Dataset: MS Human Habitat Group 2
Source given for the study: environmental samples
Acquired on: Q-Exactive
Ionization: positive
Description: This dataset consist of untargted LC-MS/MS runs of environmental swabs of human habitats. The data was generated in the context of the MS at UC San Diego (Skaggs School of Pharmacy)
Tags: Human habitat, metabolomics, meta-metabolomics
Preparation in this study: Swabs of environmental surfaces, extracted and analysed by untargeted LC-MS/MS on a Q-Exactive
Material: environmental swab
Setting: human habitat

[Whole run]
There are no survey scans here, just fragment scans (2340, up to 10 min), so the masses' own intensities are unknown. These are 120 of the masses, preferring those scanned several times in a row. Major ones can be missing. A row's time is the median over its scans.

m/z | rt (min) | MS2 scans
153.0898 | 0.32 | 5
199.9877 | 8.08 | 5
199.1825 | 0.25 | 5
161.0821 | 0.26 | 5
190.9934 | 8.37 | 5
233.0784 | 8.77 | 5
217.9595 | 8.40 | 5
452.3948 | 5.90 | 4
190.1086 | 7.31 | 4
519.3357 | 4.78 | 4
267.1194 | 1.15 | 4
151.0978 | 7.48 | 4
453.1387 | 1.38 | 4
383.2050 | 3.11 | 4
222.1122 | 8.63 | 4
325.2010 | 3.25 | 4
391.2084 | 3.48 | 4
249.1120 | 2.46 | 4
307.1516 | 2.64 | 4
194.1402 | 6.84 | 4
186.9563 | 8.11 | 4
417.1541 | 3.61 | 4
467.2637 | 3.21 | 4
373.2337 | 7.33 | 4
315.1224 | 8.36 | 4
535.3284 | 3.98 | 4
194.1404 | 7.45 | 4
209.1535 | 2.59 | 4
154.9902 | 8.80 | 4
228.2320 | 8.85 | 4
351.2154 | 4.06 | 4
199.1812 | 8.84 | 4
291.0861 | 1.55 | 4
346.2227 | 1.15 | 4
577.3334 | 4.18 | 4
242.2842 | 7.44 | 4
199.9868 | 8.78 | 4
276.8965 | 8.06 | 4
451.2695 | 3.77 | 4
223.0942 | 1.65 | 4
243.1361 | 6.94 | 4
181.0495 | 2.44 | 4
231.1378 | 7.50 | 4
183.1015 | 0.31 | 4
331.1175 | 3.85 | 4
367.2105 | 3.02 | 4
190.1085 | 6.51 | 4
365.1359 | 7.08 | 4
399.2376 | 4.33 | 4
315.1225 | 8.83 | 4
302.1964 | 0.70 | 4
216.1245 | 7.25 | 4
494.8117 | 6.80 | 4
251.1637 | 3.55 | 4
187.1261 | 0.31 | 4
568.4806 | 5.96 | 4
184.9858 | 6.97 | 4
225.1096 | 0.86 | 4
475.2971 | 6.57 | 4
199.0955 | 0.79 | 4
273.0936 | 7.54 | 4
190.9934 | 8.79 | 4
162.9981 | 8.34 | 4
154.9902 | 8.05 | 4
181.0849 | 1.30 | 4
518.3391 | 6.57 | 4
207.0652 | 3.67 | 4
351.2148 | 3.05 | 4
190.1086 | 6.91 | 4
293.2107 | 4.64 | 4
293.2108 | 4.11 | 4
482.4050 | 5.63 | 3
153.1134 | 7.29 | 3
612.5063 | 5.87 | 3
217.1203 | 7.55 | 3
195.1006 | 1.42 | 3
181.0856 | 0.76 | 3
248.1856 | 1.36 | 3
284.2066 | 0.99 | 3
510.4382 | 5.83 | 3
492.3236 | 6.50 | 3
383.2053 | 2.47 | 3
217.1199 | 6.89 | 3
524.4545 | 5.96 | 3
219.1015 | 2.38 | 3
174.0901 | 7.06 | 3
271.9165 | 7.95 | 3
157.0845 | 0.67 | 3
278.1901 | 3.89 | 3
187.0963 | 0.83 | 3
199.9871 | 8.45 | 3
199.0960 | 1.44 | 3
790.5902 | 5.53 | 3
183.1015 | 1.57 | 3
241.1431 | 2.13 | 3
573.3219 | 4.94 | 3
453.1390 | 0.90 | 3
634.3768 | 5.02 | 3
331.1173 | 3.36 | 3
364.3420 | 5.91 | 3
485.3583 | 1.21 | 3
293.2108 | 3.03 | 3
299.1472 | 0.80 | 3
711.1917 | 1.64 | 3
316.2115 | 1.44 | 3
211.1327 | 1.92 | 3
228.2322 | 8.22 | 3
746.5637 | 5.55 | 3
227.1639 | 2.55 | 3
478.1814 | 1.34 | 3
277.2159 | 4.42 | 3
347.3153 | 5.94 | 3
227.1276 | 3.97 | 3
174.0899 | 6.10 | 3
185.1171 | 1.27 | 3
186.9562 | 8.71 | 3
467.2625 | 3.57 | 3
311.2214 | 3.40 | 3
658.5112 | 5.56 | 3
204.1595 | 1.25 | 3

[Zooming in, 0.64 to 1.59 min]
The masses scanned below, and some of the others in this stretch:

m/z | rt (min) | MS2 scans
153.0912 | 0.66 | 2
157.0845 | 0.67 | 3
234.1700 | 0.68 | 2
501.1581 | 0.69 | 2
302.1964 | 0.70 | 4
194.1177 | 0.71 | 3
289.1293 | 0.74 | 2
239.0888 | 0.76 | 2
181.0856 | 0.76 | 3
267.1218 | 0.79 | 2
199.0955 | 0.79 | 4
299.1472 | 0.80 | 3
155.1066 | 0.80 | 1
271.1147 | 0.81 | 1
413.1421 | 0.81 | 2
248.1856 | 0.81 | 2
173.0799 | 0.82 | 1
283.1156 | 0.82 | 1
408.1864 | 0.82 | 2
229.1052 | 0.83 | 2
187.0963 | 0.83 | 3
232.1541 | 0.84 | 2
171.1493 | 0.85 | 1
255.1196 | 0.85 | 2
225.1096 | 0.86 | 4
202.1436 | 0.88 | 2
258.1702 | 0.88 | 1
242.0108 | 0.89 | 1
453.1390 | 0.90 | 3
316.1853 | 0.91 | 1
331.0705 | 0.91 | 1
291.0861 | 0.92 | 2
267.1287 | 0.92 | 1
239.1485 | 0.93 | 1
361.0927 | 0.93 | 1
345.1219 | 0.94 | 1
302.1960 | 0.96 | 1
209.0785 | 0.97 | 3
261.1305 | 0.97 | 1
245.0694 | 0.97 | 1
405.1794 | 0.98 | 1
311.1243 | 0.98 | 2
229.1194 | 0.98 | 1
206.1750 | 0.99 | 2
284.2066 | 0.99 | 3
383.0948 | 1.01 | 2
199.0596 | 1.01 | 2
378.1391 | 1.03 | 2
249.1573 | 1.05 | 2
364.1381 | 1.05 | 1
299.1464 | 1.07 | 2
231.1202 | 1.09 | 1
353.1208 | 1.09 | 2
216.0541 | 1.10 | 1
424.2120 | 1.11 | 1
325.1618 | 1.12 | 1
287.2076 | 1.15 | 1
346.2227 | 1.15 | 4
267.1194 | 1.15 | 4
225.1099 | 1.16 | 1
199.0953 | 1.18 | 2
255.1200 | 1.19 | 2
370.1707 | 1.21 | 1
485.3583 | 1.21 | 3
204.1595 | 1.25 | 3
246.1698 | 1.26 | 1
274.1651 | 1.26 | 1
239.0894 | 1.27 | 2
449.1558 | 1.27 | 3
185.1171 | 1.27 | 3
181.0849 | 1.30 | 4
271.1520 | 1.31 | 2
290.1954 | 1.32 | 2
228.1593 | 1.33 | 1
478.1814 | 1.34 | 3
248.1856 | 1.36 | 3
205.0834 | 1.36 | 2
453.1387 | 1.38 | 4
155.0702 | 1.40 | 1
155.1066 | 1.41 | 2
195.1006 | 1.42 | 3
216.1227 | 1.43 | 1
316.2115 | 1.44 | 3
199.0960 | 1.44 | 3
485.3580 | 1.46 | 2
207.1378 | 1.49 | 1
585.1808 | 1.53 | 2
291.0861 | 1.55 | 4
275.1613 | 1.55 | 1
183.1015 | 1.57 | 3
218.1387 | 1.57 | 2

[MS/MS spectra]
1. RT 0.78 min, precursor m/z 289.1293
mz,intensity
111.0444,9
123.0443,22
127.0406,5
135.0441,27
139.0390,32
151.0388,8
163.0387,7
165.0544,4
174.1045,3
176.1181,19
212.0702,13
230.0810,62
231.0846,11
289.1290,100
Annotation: Fragments: 230.0810 C13H12NO3+, 139.0390 C7H7O3+, 135.0441 C8H7O2+, 123.0443 C7H7O2+. Likely formula C14H16N4O3 ([M+H]+, ion C14H17N4O3+).

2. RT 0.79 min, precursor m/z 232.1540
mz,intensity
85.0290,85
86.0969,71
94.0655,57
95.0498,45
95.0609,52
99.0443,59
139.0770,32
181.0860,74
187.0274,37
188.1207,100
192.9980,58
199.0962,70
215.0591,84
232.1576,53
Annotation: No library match. No confident formula. Precursor loses C6H10O4 to 86.0969. By mass alone: 99.0443 C5H7O2+, 95.0609 C5H7N2+, 86.0969 C5H12N+, 85.0290 C4H5O2+. Often a marker: 86.0969 (leucine or isoleucine immonium); isomers are possible.

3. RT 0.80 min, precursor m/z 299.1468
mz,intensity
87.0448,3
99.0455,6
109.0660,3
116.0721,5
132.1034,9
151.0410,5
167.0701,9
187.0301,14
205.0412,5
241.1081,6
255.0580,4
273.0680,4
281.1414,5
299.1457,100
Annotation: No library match. No confident formula. By mass alone: 87.0448 C4H7O2+.

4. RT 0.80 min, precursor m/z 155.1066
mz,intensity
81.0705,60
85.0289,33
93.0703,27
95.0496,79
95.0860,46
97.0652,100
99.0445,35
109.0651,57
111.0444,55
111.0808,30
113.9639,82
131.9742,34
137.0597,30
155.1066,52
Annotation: Assigned product ions: 97.0652 C6H9O+, 95.0496 C6H7O+, 81.0705 C6H9+. Likely formula C9H14O2 ([M+H]+, ion C9H15O2+).

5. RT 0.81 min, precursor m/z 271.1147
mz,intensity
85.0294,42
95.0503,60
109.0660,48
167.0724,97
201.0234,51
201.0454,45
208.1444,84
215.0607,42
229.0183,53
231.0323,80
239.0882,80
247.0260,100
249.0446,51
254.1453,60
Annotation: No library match. No confident formula. Precursor loses CH4O to 239.0882.

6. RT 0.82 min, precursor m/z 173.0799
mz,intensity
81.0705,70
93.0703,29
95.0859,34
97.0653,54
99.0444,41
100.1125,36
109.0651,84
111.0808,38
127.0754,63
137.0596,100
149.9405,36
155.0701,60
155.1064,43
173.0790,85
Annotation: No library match. No confident formula. Precursor loses H2O to 155.0701, 2 H2O to 137.0596, CH2O2 to 127.0754, CH2O2 + H2O to 109.0651. By mass alone: 127.0754 C7H11O2+, 109.0651 C7H9O+, 99.0444 C5H7O2+, 97.0653 C6H9O+, 81.0705 C6H9+.

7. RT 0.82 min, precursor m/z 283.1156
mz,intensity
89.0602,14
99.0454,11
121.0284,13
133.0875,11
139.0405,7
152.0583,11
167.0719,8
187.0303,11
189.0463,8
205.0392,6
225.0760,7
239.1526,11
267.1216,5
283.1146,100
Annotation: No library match. No confident formula. By mass alone: 89.0602 C4H9O2+. Often a marker: 89.0602 (polyethylene glycol unit); isomers are possible.

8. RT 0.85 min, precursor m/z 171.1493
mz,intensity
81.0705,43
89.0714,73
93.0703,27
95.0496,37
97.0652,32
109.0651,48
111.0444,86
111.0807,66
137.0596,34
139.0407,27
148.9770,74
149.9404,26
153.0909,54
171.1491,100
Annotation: Tentative composition C9H19N2O+. This spectrum alone may not be enough to confirm it. Some main peaks are unassigned, so the spectrum may be mixed.

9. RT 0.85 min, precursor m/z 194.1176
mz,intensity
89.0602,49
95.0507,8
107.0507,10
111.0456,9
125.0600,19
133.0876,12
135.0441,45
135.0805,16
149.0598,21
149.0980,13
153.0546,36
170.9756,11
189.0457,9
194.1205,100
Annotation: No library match. No confident formula. Precursor loses C2H7N to 149.0598, C3H9N to 135.0441. By mass alone: 125.0600 C7H9O2+, 89.0602 C4H9O2+. Often a marker: 89.0602 (polyethylene glycol unit); isomers are possible.

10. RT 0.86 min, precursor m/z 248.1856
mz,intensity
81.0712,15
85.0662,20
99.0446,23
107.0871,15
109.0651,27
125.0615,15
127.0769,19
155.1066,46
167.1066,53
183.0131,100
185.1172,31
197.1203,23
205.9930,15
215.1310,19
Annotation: Assigned ions: 167.1066 C10H15O2+, 155.1066 C9H15O2+. Likely formula C12H22O4 ([M+NH4]+, ion C12H26NO4+). Some main peaks are unassigned, so the spectrum may be mixed.

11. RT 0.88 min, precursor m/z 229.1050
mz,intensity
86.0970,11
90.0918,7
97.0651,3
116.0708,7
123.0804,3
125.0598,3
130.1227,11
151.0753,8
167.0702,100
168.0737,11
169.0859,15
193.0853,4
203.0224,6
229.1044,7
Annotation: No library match. No confident formula. By mass alone: 90.0918 C4H12NO+, 86.0970 C5H12N+.

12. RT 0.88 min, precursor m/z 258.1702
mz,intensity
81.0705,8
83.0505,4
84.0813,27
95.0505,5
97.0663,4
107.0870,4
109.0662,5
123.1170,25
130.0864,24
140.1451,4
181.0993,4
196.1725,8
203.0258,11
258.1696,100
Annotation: Tentative composition C13H24NO4+. This scan alone may not settle the call.

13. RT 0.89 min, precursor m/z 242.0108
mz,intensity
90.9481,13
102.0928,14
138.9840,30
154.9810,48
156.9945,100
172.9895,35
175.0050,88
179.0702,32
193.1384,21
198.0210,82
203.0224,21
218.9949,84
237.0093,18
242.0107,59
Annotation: Likely iron adduct ion: FeC8H12NO4+.

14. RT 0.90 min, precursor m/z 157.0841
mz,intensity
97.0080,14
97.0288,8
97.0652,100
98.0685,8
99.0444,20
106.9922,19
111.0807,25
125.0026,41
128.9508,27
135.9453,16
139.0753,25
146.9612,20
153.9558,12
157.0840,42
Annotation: Tentative composition C6H14NaO3+. This spectrum alone may not be enough to confirm it.

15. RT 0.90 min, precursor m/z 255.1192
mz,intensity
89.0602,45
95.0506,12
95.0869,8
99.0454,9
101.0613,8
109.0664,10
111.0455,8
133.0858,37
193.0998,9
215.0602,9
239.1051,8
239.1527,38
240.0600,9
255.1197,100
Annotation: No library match. No confident formula. By mass alone: 89.0602 C4H9O2+. Often a marker: 89.0602 (polyethylene glycol unit); isomers are possible.

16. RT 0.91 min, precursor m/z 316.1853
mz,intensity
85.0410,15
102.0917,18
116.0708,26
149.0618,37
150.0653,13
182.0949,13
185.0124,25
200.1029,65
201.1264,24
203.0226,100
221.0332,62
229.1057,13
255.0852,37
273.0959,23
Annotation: Fragments: 200.1029 C8H14N3O3+, 116.0708 C5H10NO2+. Tentative composition C14H26N3O5+. Some main peaks are unassigned, so the spectrum may be mixed.

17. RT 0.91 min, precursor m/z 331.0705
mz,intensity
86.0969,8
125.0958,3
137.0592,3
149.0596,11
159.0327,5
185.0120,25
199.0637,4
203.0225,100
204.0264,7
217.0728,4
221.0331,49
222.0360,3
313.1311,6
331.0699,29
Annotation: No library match. No confident formula. Precursor loses C6H10O4 to 185.0120. By mass alone: 86.0969 C5H12N+.

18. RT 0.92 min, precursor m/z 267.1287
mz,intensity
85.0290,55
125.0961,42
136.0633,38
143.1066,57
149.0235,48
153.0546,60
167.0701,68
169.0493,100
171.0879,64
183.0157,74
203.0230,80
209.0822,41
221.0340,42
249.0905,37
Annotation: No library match. No confident formula.

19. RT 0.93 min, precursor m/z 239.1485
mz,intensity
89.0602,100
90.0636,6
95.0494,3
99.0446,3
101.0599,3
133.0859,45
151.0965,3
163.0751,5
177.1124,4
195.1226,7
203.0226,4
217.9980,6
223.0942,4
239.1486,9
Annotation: Fragment formulas: 195.1226 C8H19O5+, 133.0859 C6H13O3+, 89.0602 C4H9O2+. Likely pentaethylene glycol, OCCOCCOCCOCCOCCO (C10H22O6, [M+H]+). Likely class: Organooxygen compounds.
Ranked candidates for C10H22O6 [M+H]+:
  pentaethylene glycol, OCCOCCOCCOCCOCCO 76%
  something else 24%

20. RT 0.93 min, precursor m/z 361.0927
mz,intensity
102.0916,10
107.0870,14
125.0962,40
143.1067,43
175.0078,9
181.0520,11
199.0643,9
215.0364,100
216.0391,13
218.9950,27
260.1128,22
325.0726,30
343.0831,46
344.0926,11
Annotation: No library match. No confident formula. Precursor loses H2O to 343.0831, 2 H2O to 325.0726, C6H10O4 to 215.0364. By mass alone: 143.1067 C8H15O2+, 102.0916 C5H12NO+.

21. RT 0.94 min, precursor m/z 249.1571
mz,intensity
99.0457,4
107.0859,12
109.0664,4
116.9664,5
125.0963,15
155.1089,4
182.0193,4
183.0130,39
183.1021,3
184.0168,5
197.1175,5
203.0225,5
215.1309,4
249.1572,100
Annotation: Ion formula C12H22N2NaO2+; adduct and structure open. This scan alone may not settle the call.

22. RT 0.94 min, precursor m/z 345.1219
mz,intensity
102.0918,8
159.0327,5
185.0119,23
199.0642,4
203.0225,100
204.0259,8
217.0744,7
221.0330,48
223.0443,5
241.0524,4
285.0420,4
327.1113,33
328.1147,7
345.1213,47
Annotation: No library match. No confident formula. Precursor loses H2O to 327.1113. By mass alone: 102.0918 C5H12NO+.

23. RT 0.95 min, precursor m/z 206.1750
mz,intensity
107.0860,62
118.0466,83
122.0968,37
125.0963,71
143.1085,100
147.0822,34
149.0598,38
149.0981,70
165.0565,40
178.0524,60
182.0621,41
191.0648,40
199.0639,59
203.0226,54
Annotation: Tentative composition C10H24NO3+. Some main peaks are unassigned, so the spectrum may be mixed.

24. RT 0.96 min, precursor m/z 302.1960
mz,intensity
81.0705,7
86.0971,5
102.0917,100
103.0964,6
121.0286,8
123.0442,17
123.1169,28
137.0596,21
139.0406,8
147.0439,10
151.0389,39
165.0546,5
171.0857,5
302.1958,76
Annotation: Peaks explained: 151.0389 C8H7O3+, 147.0439 C9H7O2+, 137.0596 C8H9O2+, 123.1169 C9H15+, 123.0442 C7H7O2+, 102.0917 C5H12NO+. Likely CC1(C)CC(OC(=O)CCC(=O)O)CC(C)(C)N1CCO (C15H27NO5, [M+H]+).
Ranked candidates for C15H27NO5 [M+H]+:
  CC1(C)CC(OC(=O)CCC(=O)O)CC(C)(C)N1CCO 70%
  something else 30%

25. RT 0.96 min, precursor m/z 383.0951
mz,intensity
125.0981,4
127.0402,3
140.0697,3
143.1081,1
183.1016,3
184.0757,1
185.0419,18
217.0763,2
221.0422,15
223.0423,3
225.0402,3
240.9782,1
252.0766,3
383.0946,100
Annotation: Assigned product ions: 225.0402 C10H9O6+, 223.0423 C5H12NaO8+, 221.0422 C9H10NaO5+, 185.0419 C6H10NaO5+, 183.1016 C10H15O3+. Likely formula C15H20O10 ([M+Na]+, ion C15H20NaO10+).

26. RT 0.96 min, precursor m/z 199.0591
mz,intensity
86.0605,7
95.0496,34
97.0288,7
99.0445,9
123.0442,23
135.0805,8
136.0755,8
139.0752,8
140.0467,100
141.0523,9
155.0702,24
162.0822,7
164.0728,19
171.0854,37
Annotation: Assigned ions: 155.0702 C8H11O3+, 123.0442 C7H7O2+, 99.0445 C5H7O2+, 95.0496 C6H7O+. Tentatively Syringic acid, COc1cc(C(=O)O)cc(OC)c1O or a related isomer (C9H10O5, [M+H]+).
Ranked candidates for C9H10O5 [M+H]+:
  Syringic acid, COc1cc(C(=O)O)cc(OC)c1O 25%
  3-Hydroxy-4,5-dimethoxybenzoic acid, COc1cc(C(=O)O)cc(O)c1OC 16%
  something else 59%

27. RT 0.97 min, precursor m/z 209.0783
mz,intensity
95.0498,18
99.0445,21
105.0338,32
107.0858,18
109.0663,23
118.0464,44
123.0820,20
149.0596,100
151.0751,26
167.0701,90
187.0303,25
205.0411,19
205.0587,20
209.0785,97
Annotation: Ion formula C9H14NaO4+; adduct and structure open. This ion alone may not settle the call.

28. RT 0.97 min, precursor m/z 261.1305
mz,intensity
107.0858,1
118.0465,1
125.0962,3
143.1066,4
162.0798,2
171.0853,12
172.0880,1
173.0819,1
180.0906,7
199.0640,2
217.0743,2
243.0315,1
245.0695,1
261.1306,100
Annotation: Comes out with scan 19, and the two masses fit one molecule, C10H22O6, as [M+H]+ there and [M+Na]+ here. The ion is then C10H22NaO6+.

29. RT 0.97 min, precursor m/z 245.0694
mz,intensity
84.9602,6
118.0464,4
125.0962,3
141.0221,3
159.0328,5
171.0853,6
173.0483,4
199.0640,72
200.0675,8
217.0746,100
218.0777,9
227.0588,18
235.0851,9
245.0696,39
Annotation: Likely metal adduct ion.

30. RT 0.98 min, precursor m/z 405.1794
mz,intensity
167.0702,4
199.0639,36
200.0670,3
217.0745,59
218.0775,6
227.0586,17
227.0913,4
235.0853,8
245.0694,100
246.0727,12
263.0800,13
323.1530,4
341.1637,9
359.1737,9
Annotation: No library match. Tentative formulas, best first: C16H29N4O6S+ 0.32.

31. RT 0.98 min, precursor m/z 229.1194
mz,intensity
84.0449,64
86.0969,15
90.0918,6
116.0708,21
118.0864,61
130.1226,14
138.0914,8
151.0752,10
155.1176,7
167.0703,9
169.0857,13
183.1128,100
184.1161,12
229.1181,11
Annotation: Tentative composition C10H17N2O4+. This scan alone may not settle the call.

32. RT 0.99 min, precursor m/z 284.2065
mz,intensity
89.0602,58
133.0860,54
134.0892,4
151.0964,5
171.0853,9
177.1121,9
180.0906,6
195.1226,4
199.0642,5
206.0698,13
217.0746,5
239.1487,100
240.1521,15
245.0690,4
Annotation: Likely formula C12H26O6 ([M+NH4]+, ion C12H30NO6+). This scan alone may not settle the call.

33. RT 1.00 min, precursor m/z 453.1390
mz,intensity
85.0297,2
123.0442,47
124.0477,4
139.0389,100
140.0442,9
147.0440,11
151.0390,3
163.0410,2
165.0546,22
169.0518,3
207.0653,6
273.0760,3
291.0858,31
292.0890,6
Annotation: Fragment formulas: 139.0389 C7H7O3+, 123.0442 C7H7O2+. Tentatively Catechin 7-O-glucopyranoside, OCC1OC(Oc2cc(O)c3c(c2)OC(c2ccc(O)c(O)c2)C(O)C3)C(O)C(O)C1O or a related isomer (C21H24O11, [M+H]+).

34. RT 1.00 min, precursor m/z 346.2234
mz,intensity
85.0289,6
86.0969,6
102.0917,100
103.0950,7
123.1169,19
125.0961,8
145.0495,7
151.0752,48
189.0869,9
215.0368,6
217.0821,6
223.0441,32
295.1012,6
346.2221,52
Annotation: Tentative composition C17H32NO6+. This scan alone may not settle the call.
Ranked candidates for C17H31NO6 [M+H]+:
  CC1(C)CC(OC(=O)CCC(=O)OCCO)CC(C)(C)N1CCO (in silico) 10%
  CC1(C)CC(OCCOC(=O)CCC(=O)O)CC(C)(C)N1CCO (in silico) 3%
  something else 87%

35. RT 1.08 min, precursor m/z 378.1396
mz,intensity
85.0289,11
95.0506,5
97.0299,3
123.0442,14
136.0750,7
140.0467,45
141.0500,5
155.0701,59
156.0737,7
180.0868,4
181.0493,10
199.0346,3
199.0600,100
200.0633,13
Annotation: Comes out with scan 25, and together they fit one molecule, C15H20O10, as [M+Na]+ there and [M+NH4]+ here. Assigned product ions: 199.0600 C9H11O5+, 155.0701 C8H11O3+, 123.0442 C7H7O2+, 85.0289 C4H5O2+. Glucosyringic acid, COc1cc(C(=O)O)cc(OC)c1OC1OC(CO)C(O)C(O)C1O or a close isomer (C15H20O10, [M+NH4]+).
Ranked candidates for C15H20O10 [M+NH4]+:
  Glucosyringic acid, COc1cc(C(=O)O)cc(OC)c1OC1OC(CO)C(O)C(O)C1O 40%
  Benzoic acid + 1O, 2MeO, O-Hex, COc1cc(C(=O)OC2OC(CO)C(O)C(O)C2O)cc(OC)c1O 12%
  something else 48%

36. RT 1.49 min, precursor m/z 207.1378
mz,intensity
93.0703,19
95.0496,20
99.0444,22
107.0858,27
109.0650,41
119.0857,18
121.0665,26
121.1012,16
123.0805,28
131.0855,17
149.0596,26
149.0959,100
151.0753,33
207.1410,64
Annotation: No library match. Tentative formulas, best first: C13H19O2+ 0.90. Precursor loses C4H8 to 151.0753. By mass alone: 109.0650 C7H9O+, 107.0858 C8H11+, 99.0444 C5H7O2+, 95.0496 C6H7O+, 93.0703 C7H9+.

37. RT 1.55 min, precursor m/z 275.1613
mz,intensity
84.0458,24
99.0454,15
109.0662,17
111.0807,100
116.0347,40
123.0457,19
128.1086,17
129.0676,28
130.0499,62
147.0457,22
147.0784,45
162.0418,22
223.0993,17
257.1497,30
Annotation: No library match. No confident formula. By mass alone: 130.0499 C5H8NO3+, 116.0347 C4H6NO3+, 111.0807 C7H11O+.

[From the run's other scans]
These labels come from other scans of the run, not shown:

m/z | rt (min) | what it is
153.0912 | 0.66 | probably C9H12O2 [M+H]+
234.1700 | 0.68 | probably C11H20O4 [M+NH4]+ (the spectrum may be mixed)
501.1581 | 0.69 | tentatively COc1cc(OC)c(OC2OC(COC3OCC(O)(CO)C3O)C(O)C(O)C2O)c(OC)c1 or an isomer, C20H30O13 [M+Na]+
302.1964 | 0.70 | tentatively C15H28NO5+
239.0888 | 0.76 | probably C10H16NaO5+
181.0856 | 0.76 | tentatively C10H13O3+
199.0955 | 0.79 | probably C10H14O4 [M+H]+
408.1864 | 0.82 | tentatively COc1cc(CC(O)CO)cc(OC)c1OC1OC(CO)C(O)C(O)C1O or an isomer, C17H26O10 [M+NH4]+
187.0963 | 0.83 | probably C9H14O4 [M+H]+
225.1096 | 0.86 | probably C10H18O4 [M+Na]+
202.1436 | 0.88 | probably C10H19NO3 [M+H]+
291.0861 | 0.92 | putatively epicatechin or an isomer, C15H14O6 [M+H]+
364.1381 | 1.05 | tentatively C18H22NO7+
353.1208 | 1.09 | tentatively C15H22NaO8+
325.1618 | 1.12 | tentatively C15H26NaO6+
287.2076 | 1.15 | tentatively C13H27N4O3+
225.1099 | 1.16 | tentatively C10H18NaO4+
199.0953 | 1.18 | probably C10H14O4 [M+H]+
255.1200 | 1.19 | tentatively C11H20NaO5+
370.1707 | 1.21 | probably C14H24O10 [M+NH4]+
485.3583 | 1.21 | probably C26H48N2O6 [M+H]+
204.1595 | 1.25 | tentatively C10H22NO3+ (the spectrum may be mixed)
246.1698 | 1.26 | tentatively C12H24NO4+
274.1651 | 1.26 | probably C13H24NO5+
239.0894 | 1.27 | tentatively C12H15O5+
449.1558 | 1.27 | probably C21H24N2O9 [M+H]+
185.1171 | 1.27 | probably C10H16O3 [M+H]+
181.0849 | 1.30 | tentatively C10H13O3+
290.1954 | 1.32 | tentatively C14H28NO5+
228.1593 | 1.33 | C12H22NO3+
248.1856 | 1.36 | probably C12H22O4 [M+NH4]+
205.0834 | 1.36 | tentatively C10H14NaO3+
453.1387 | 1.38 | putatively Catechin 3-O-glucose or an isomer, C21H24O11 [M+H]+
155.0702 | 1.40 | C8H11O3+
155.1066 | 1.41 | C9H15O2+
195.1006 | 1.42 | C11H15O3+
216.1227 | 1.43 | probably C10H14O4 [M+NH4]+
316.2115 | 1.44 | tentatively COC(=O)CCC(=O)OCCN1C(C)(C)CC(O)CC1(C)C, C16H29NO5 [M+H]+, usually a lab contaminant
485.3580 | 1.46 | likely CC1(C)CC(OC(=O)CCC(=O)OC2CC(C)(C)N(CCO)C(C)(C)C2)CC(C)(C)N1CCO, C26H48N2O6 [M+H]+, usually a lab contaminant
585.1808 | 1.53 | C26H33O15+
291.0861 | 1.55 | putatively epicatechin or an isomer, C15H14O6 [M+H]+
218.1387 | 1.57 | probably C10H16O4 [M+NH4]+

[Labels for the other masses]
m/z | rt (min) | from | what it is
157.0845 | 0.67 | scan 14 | tentatively C6H14NaO3+
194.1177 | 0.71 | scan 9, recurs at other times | unknown (perhaps background, or a peak's tail)
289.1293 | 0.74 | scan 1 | probably C14H16N4O3 [M+H]+
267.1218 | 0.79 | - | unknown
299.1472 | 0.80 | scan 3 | unknown
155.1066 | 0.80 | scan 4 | probably C9H14O2 [M+H]+
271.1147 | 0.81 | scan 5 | unknown
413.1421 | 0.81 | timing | probably [M+Na]+ of the molecule that gives 408.1864 (tentatively COc1cc(CC(O)CO)cc(OC)c1OC1OC(CO)C(O)C(O)C1O or an isomer)
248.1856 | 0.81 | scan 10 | probably C12H22O4 [M+NH4]+ (the spectrum may be mixed)
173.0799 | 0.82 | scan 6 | unknown
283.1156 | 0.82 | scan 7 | unknown
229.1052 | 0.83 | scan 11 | unknown
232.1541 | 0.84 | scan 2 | unknown
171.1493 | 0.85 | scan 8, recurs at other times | tentatively C9H19N2O+ (the spectrum may be mixed) (perhaps background, or a peak's tail)
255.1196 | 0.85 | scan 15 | unknown
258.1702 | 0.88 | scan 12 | tentatively C13H24NO4+
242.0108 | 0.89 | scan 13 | probably an iron adduct ion
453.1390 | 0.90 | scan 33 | tentatively Catechin 7-O-glucopyranoside or an isomer, C21H24O11 [M+H]+
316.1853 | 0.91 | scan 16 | tentatively C14H26N3O5+ (the spectrum may be mixed)
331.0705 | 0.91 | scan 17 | unknown
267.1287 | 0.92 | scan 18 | unknown
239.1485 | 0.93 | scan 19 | likely pentaethylene glycol, C10H22O6 [M+H]+, usually a lab contaminant
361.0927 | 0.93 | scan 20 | unknown
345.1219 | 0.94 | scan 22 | unknown
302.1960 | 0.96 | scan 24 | likely CC1(C)CC(OC(=O)CCC(=O)O)CC(C)(C)N1CCO, C15H27NO5 [M+H]+, usually a lab contaminant
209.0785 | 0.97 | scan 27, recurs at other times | probably C9H14NaO4+ (perhaps background, or a peak's tail)
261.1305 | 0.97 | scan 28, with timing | probably [M+Na]+ of the molecule that gives 239.1485 (likely pentaethylene glycol), usually a lab contaminant
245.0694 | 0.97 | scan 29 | probably a metal adduct ion
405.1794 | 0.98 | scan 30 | unknown
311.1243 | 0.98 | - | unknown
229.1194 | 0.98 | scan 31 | tentatively C10H17N2O4+
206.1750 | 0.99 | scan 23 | tentatively C10H24NO3+ (the spectrum may be mixed)
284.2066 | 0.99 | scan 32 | probably C12H26O6 [M+NH4]+
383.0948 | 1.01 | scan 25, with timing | probably [M+Na]+ of the molecule that gives 378.1391 (Glucosyringic acid or an isomer)
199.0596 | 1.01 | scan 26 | tentatively Syringic acid or an isomer, C9H10O5 [M+H]+
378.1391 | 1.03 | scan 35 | Glucosyringic acid or an isomer, C15H20O10 [M+NH4]+
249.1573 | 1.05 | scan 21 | probably C12H22N2NaO2+
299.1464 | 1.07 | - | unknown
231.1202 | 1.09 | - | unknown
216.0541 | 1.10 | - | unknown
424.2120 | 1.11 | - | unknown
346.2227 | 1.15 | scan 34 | tentatively C17H32NO6+
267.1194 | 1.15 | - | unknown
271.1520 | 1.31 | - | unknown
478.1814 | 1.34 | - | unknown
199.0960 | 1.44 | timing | probably [M+H]+ of the molecule that gives 216.1227 (C10H14O4)
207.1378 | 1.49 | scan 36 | unknown
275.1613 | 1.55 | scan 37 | unknown
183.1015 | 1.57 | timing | probably [M+H-H2O]+ of the molecule that gives 218.1387 (C10H16O4)

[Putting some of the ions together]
- At 0.82 min, 2 masses probably come from one molecule, tentatively COc1cc(CC(O)CO)cc(OC)c1OC1OC(CO)C(O)C(O)C1O or an isomer (C17H26O10): 408.1864 [M+NH4]+ and 413.1421 [M+Na]+.
- At 0.93 min, 2 masses probably come from one molecule, likely pentaethylene glycol (C10H22O6), usually a lab contaminant: 239.1485 [M+H]+ and 261.1305 [M+Na]+.
- At 1.03 min, 2 masses probably come from one molecule, Glucosyringic acid or an isomer (C15H20O10): 378.1391 [M+NH4]+ and 383.0948 [M+Na]+.
- At 1.43 min, 2 masses probably come from one molecule, C10H14O4: 216.1227 [M+NH4]+ and 199.0960 [M+H]+.
- At 1.57 min, 2 masses probably come from one molecule, C10H16O4: 218.1387 [M+NH4]+ and 183.1015 [M+H-H2O]+.